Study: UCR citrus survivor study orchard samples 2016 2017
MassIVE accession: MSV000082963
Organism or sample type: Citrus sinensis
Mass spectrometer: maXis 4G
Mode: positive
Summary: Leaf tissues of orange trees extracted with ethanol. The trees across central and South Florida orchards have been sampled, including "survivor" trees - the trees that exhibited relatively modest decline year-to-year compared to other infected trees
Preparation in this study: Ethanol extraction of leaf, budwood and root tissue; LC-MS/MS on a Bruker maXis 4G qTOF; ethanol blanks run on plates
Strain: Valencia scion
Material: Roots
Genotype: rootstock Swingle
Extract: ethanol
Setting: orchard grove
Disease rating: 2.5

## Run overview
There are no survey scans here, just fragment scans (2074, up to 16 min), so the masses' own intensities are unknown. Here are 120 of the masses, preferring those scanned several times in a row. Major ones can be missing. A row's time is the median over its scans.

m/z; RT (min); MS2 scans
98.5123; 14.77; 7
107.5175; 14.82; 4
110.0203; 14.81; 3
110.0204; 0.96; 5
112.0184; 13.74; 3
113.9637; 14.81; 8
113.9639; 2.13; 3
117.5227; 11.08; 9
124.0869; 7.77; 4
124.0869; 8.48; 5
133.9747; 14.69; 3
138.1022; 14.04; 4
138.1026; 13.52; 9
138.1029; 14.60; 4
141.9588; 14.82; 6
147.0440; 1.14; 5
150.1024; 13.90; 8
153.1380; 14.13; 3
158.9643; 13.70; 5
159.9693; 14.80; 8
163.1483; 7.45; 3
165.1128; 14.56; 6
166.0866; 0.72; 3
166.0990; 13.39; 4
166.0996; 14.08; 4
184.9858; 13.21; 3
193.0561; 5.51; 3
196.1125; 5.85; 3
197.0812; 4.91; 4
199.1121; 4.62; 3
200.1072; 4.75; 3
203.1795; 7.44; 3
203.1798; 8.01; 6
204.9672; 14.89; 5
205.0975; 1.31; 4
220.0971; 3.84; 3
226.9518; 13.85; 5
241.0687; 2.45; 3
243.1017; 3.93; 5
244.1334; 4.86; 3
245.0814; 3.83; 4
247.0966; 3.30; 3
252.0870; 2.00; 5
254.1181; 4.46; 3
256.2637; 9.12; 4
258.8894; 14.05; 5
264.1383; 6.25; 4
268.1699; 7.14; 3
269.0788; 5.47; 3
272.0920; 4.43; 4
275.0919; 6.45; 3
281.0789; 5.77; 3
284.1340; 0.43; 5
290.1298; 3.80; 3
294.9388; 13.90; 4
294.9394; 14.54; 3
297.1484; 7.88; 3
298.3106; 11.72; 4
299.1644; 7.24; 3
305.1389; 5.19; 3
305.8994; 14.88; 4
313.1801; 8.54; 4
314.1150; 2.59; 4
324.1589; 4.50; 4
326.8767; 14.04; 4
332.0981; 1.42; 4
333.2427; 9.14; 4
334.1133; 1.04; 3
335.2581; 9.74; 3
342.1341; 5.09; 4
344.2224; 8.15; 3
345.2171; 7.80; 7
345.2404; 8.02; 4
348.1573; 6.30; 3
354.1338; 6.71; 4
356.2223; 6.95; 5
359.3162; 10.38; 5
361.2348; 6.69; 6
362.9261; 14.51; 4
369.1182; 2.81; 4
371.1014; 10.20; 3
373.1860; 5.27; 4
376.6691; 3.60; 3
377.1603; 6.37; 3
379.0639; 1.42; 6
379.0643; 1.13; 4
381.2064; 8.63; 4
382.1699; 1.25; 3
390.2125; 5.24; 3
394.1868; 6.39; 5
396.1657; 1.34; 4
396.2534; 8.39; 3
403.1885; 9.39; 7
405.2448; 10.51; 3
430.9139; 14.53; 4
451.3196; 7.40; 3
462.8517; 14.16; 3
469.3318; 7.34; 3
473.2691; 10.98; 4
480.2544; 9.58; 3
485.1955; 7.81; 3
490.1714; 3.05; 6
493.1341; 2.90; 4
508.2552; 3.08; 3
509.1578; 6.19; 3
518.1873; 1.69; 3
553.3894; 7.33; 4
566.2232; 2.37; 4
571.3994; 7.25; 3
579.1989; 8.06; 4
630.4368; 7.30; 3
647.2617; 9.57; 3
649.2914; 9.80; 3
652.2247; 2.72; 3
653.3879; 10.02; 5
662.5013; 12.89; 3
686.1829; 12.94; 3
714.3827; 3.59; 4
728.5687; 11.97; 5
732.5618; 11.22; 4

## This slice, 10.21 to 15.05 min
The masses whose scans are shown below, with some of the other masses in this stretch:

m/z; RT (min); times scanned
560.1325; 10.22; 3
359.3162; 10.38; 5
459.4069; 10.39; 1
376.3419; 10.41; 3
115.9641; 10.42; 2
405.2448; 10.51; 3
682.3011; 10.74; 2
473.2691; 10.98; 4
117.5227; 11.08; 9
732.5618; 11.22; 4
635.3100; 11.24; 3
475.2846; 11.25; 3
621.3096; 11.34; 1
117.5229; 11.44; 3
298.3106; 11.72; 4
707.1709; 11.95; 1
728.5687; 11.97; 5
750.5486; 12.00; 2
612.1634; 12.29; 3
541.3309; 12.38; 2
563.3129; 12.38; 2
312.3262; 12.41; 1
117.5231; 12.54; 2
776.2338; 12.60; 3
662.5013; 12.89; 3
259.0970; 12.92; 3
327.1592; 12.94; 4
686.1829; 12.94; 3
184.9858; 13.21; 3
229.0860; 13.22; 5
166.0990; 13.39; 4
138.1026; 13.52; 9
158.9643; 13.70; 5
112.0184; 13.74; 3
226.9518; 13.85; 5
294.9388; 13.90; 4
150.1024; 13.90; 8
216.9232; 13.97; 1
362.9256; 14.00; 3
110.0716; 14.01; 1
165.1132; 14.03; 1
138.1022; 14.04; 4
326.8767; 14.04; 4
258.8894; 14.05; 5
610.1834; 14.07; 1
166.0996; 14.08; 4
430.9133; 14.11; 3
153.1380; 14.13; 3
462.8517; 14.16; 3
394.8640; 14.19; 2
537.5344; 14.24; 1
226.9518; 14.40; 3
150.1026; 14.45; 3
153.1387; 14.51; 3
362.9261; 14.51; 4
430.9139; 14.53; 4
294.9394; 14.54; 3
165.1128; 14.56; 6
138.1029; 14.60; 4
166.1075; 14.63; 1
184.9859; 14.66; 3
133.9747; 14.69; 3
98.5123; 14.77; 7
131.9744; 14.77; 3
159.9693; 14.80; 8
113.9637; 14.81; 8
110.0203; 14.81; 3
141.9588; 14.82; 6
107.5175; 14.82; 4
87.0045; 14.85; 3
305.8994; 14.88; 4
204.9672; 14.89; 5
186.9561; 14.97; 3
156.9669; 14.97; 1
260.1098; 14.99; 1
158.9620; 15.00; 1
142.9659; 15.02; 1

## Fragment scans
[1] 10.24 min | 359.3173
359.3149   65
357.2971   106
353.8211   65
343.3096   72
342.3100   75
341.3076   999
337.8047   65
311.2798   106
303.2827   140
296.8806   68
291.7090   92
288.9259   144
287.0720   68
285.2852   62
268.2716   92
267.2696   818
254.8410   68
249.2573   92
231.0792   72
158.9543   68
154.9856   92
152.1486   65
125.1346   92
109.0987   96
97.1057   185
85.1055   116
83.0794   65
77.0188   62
Ion C21H43O4+, likely [M+H]+ of C21H42O4; structure open. Estimated probability 0.88. Likely class: Glycerolipids.
Peak formulas, by exact mass:
- 249.2573 C18H33+
- 267.2696 C18H35O+ (C3H8O3 lost)
- 341.3076 C21H41O3+ (H2O lost)
- 359.3149 precursor

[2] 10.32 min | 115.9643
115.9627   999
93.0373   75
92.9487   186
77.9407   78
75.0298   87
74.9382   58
Reads as inorganic or metal-containing ion. This scan alone may not settle the call. Estimated probability 0.75.

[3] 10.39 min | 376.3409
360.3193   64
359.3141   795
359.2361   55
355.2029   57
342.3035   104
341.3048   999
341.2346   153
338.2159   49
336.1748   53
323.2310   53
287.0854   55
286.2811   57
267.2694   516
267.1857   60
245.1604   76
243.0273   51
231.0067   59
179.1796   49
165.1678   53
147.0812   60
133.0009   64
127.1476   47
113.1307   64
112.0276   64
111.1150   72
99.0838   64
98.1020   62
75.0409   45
Appears at about the same time as scan 1, and the two masses fit one molecule, C21H42O4, as [M+H]+ there and [M+NH4]+ here. A weak lead: MG 18:0, C21H42O4, [M+NH4]+. This scan alone may not settle the call. Estimated probability 0.53.
Peak formulas, by exact mass:
- 127.1476 C9H19+
- 179.1796 C13H23+
- 267.2694 C18H35O+
- 341.3048 C21H41O3+ (H2O + NH3 lost)
- 342.3035 C20H40NO3+
- 359.3141 C21H43O4+ (NH3 lost)

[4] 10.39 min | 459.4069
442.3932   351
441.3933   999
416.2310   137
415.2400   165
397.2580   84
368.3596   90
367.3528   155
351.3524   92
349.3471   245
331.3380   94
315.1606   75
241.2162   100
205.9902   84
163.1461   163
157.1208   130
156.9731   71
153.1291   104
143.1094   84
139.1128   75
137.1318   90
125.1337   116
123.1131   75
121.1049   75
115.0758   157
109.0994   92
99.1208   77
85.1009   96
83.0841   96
Best ion formula, uncertain: C27H55O5+. This scan alone may not settle the call. Estimated probability 0.77.
Peak formulas, by exact mass:
- 85.1009 C6H13+
- 115.0758 C6H11O2+
- 125.1337 C9H17+
- 137.1318 C10H17+
- 139.1128 C9H15O+
- 153.1291 C10H17O+
- 241.2162 C15H29O2+
- 331.3380 C24H43+
- 349.3471 C24H45O+
- 441.3933 C27H53O4+ (H2O lost)

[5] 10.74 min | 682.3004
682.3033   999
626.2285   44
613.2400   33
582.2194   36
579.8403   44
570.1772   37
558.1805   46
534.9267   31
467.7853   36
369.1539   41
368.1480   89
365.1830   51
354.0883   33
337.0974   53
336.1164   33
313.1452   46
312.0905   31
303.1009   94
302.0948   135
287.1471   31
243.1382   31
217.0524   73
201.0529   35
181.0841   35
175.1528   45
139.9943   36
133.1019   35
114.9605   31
Ion C40H44NO9+, likely [M+H]+ of C40H43NO9; structure open. This scan alone may not settle the call. Estimated probability 0.87.
Possible structures for C40H43NO9 [M+H]+ (probability):
- C=CC(C)(C)c1cc2c(O)c3c(c(C(C)(C)C=C)c2oc1=O)OC(C)(C)CC3c1c(OC)cc(O)c2c(=O)c3ccc(OC)c(OC)c3[nH]c12, p=0.30
- not listed, p=0.70
Peak formulas, by exact mass:
- 133.1019 C10H13+
- 243.1382 C16H19O2+
- 287.1471 C14H23O6+
- 303.1009 C20H15O3+
- 313.1452 C19H21O4+
- 365.1830 C16H29O9+
- 368.1480 C21H22NO5+
- 558.1805 C31H28NO9+ (C9H16 lost)
- 570.1772 C32H28NO9+ (C8H16 lost)
- 613.2400 C36H37O9+ (C4H7N lost)
- 682.3033 precursor

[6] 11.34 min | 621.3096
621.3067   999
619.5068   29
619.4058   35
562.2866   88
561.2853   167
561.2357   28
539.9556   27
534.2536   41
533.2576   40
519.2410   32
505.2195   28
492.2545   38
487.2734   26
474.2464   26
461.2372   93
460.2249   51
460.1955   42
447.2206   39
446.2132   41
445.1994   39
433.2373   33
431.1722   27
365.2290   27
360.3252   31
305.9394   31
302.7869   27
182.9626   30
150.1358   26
Best ion formula, uncertain: C37H41N4O5+. This scan alone may not settle the call. Estimated probability 0.78.
Peak formulas, by exact mass:
- 365.2290 C28H29+
- 446.2132 C31H28NO2+ (C6H13N3O3 lost)
- 461.2372 C30H29N4O+ (C7H12O4 lost)
- 474.2464 C33H32NO2+ (C4H9N3O3 lost)
- 519.2410 C32H31N4O3+ (C5H10O2 lost)
- 533.2576 C33H33N4O3+ (C4H8O2 lost)
- 561.2357 C35H33N2O5+ (C2H8N2 lost)
- 561.2853 C35H37N4O3+ (C2H4O2 lost)
- 621.3067 precursor

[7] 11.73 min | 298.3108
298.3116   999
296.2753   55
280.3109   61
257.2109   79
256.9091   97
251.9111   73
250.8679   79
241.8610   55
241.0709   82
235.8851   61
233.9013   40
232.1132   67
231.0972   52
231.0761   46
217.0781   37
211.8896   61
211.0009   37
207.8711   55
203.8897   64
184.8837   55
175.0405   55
Best ion formula, uncertain: C19H40NO+.

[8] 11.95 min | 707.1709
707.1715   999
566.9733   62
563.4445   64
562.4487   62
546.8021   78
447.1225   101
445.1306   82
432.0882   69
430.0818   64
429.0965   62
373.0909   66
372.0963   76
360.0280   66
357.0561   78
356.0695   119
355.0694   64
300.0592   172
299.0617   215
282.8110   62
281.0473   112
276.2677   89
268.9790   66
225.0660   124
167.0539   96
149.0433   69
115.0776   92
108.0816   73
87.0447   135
By mass alone: 108.0816 C7H10N+, 87.0447 C4H7O2+. Formula: undetermined. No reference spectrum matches.

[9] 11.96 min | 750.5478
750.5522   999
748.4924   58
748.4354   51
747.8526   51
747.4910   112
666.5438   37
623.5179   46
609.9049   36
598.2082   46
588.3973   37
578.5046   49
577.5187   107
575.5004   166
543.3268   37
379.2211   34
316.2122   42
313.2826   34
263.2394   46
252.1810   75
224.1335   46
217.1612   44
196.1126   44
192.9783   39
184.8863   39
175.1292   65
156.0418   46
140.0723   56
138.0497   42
Ion formula C41H77NNaO9+; adduct and structure open. This ion alone may not settle the call.

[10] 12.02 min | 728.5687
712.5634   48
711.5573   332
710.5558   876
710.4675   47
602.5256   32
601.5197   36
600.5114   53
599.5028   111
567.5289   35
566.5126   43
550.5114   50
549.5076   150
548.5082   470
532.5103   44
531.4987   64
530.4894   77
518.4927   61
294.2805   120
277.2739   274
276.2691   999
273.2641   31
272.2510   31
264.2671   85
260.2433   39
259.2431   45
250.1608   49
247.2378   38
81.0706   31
[M+H]+ of HexCer 35:2;O3, C41H77NO9. Estimated probability 0.96.
Peak formulas, by exact mass:
- 250.1608 C18H20N+
- 259.2431 C19H31+
- 264.2671 C18H34N+
- 276.2691 C19H34N+
- 294.2805 C19H36NO+
- 518.4927 C34H64NO2+
- 531.4987 C32H67O5+ (C9H11NO4 lost)
- 532.5103 C35H66NO2+ (C6H12O7 lost)
- 548.5082 C35H66NO3+ (C6H12O6 lost)
- 549.5076 C39H65O+
- 566.5126 C35H68NO4+ (C6H10O5 lost)
- 599.5028 C39H67O4+
- 710.5558 C41H76NO8+ (H2O lost)

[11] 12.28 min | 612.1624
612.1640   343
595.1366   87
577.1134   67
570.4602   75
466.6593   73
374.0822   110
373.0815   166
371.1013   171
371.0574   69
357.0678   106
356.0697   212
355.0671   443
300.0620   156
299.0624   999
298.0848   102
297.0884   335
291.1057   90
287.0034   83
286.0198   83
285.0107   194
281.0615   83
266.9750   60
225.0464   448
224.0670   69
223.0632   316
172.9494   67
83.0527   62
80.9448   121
Reads as siloxane background ion. Estimated probability 0.95.

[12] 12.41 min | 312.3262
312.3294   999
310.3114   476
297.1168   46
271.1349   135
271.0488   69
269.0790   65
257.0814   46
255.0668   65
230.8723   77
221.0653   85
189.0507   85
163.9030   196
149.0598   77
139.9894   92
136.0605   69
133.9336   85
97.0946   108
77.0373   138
Best ion formula, uncertain: C20H42NO+.

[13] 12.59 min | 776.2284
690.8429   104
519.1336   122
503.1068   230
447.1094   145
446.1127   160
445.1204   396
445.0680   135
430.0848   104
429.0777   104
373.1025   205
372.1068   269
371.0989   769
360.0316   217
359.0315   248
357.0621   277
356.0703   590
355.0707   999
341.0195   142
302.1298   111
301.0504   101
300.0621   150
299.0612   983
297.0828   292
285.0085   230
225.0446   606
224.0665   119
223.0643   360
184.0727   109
Reads as siloxane background ion. This scan alone may not settle the call. Estimated probability 0.93.

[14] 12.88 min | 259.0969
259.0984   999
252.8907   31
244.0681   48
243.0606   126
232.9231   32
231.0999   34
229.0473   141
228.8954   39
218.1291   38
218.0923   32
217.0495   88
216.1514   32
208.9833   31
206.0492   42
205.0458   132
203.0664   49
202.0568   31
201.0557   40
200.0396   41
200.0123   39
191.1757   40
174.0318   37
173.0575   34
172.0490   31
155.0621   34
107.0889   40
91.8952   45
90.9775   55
Best ion formula, uncertain: C15H15O4+.

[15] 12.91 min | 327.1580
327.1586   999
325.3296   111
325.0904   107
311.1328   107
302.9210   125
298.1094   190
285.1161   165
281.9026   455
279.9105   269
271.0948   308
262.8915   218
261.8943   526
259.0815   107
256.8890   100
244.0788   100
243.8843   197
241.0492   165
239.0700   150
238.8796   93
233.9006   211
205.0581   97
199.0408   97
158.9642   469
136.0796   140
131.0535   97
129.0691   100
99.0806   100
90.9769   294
Best ion formula, uncertain: C20H23O4+. This scan alone may not settle the call. Much of the strong signal is not assigned to this ion.

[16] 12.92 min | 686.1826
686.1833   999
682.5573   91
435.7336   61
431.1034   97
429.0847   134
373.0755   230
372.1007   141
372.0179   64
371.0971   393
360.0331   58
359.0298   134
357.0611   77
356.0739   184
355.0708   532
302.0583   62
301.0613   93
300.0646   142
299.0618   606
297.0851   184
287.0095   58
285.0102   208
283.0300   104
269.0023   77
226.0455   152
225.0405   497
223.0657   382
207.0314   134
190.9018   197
Reads as siloxane background ion. Estimated probability 0.95.

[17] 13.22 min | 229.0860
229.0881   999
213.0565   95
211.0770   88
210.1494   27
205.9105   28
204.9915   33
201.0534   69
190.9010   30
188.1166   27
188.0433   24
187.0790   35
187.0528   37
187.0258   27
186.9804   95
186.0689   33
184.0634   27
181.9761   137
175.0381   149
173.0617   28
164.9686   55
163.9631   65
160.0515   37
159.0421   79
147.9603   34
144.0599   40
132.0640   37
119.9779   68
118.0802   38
Ion formula C14H13O3+; adduct and structure open.

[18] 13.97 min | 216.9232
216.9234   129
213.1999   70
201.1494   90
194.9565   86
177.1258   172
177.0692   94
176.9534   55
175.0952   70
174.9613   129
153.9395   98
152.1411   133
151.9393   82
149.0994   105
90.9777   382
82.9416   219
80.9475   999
Likely salt cluster ion: C2O2ClF3Na3+. Estimated probability 0.97.

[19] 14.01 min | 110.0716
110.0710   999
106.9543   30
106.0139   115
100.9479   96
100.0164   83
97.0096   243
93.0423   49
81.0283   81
Ion C5H8N3+, likely [M+H]+ of C5H7N3; structure open.

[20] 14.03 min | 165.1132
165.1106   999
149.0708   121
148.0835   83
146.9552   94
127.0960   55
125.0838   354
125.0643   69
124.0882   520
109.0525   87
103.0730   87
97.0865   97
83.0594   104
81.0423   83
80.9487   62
Candidate ion formulas, none certain: C8H13N4+ 0.75. Under C8H13N4+: fragment formulas: 125.0838 C5H9N4+, 124.0882 C6H10N3+, 109.0525 C4H5N4+, 83.0594 C4H7N2+. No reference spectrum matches.

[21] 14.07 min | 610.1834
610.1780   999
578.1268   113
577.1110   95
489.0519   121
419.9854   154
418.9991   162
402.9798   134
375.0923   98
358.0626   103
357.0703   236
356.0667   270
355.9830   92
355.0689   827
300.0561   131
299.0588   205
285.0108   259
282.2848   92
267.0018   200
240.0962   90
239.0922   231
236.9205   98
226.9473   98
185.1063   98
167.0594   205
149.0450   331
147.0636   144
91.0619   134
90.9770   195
Reads as siloxane background ion. This scan alone may not settle the call. Estimated probability 0.93.

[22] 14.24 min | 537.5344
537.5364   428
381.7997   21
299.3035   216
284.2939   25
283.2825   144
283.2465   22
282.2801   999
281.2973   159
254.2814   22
Tentatively N-[2-(hexadecanoylamino)ethyl]hexadecanamide, CCCCCCCCCCCCCCCC(=O)NCCNC(=O)CCCCCCCCCCCCCCC or a related isomer (C34H68N2O2, [M+H]+). Estimated probability 0.67. Likely class: Fatty Acyls.
Peak formulas, by exact mass:
- 281.2973 C18H37N2+
- 282.2801 C18H36NO+
- 299.3035 C18H39N2O+
- 537.5364 precursor

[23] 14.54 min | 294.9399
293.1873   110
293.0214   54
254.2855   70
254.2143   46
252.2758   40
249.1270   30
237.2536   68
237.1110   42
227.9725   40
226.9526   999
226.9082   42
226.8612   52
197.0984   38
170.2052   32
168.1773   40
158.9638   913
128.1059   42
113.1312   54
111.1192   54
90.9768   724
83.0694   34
Reads as salt cluster ion. Estimated probability 0.97.

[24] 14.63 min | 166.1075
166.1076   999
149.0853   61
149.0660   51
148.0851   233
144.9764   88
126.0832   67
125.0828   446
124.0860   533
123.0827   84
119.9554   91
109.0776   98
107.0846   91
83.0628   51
Best ion formula, uncertain: C7H12N5+. This scan alone may not settle the call. Estimated probability 0.77.
Peak formulas, by exact mass:
- 109.0776 C6H9N2+ (CH3N3 lost)
- 124.0860 C6H10N3+ (CH2N2 lost)
- 125.0828 C5H9N4+ (C2H3N lost)
- 166.1076 precursor

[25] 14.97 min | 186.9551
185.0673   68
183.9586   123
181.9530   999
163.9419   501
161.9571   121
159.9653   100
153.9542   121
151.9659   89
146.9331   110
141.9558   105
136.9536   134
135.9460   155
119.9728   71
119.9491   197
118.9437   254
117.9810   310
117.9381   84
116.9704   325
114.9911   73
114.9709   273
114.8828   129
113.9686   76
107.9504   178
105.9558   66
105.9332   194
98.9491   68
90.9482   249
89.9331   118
Reads as inorganic or metal-containing ion. Estimated probability 0.80.

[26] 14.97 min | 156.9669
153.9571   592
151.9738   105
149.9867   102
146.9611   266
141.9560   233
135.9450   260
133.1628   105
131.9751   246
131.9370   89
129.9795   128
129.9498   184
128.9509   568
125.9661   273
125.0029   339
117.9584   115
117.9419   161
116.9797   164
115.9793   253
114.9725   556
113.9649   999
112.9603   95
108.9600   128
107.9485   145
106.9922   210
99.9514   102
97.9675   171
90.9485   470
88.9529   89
Reads as inorganic or metal-containing ion. Estimated probability 0.80.

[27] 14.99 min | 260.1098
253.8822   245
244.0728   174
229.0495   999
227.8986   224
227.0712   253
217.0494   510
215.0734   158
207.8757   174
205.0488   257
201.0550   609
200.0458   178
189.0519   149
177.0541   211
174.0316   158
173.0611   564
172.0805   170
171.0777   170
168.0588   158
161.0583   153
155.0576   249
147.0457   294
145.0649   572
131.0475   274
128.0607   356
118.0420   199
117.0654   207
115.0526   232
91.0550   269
By mass alone: 117.0654 C4H9N2O2+, 91.0550 C7H7+. Possible markers: 91.0550 (benzyl or tropylium). Formula: undetermined. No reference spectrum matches.

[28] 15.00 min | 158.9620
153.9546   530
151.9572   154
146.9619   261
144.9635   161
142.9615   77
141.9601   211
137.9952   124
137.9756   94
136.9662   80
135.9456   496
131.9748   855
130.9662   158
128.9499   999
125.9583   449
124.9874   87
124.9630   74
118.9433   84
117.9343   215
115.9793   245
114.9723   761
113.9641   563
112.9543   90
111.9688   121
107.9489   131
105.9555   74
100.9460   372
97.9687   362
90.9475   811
Reads as salt cluster ion. Estimated probability 0.80.

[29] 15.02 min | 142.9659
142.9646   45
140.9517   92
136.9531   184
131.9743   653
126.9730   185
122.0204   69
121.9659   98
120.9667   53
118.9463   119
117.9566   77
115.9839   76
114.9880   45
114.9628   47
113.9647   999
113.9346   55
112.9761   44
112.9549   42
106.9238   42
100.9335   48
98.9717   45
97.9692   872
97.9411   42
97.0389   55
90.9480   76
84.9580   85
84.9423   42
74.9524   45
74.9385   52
Reads as inorganic or metal-containing ion. Estimated probability 0.80.

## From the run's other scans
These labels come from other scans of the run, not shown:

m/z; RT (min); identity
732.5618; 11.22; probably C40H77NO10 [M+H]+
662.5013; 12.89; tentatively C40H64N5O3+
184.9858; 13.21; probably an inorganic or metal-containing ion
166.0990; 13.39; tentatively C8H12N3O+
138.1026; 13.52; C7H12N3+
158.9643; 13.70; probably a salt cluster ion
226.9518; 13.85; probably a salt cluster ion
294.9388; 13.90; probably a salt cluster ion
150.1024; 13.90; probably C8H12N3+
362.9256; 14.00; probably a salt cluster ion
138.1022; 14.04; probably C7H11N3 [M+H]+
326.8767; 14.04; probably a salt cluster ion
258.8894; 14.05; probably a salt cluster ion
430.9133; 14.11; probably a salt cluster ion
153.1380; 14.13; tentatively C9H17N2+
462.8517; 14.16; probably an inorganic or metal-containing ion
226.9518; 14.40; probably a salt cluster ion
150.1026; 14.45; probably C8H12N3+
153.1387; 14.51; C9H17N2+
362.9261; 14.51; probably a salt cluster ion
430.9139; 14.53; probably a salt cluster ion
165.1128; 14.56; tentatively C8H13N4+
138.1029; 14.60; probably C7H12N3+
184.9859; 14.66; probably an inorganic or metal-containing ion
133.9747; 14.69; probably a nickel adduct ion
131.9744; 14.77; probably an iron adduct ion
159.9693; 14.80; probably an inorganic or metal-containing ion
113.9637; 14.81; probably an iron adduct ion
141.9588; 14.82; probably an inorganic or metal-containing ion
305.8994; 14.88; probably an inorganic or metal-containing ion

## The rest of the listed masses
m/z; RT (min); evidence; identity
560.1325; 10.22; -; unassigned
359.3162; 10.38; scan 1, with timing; probably [M+H]+ of the molecule that gives 376.3419 (tentatively MG 18:0)
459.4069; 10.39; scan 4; tentatively C27H55O5+
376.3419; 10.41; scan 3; tentatively MG 18:0, C21H42O4 [M+NH4]+
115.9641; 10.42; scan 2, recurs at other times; probably an inorganic or metal-containing ion (perhaps background, or a peak's tail)
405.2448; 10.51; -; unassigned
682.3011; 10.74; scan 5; probably C40H43NO9 [M+H]+
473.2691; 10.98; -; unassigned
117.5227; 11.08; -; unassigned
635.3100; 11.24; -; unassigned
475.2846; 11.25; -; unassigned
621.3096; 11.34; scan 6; tentatively C37H41N4O5+
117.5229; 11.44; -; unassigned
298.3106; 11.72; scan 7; tentatively C19H40NO+
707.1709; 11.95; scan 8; unassigned
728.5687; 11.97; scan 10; HexCer 35:2;O3, C41H77NO9 [M+H]+
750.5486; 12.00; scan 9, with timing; probably [M+Na]+ of the molecule that gives 728.5687 (HexCer 35:2;O3)
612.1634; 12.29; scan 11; probably a siloxane background ion
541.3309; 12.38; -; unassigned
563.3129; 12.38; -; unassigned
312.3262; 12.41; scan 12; tentatively C20H42NO+
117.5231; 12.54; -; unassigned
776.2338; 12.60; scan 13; probably a siloxane background ion
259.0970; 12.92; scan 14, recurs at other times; tentatively C15H15O4+ (perhaps background, or a peak's tail)
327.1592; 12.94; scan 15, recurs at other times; tentatively C20H23O4+ (the spectrum may be mixed) (perhaps background, or a peak's tail)
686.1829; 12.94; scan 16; probably a siloxane background ion
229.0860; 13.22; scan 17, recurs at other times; probably C14H13O3+ (perhaps background, or a peak's tail)
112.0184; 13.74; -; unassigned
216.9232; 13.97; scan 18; probably a salt cluster ion
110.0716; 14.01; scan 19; probably C5H7N3 [M+H]+
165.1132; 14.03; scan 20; unassigned
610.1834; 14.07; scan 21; probably a siloxane background ion
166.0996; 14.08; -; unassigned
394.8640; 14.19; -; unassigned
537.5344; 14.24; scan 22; tentatively N-[2-(hexadecanoylamino)ethyl]hexadecanamide or an isomer, C34H68N2O2 [M+H]+, usually a lab contaminant
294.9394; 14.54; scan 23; probably a salt cluster ion
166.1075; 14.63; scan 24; tentatively C7H12N5+
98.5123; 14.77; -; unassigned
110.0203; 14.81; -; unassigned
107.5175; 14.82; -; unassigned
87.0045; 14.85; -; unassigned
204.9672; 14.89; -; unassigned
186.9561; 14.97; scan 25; probably an inorganic or metal-containing ion
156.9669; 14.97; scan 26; probably an inorganic or metal-containing ion
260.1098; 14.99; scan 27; unassigned
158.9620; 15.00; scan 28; probably a salt cluster ion
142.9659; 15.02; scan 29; probably an inorganic or metal-containing ion

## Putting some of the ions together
- At 10.41 min, 2 masses probably come from one molecule, tentatively MG 18:0 (C21H42O4): 376.3419 [M+NH4]+ and 359.3162 [M+H]+.
- At 11.97 min, 2 masses probably come from one molecule, HexCer 35:2;O3 (C41H77NO9): 728.5687 [M+H]+ and 750.5486 [M+Na]+.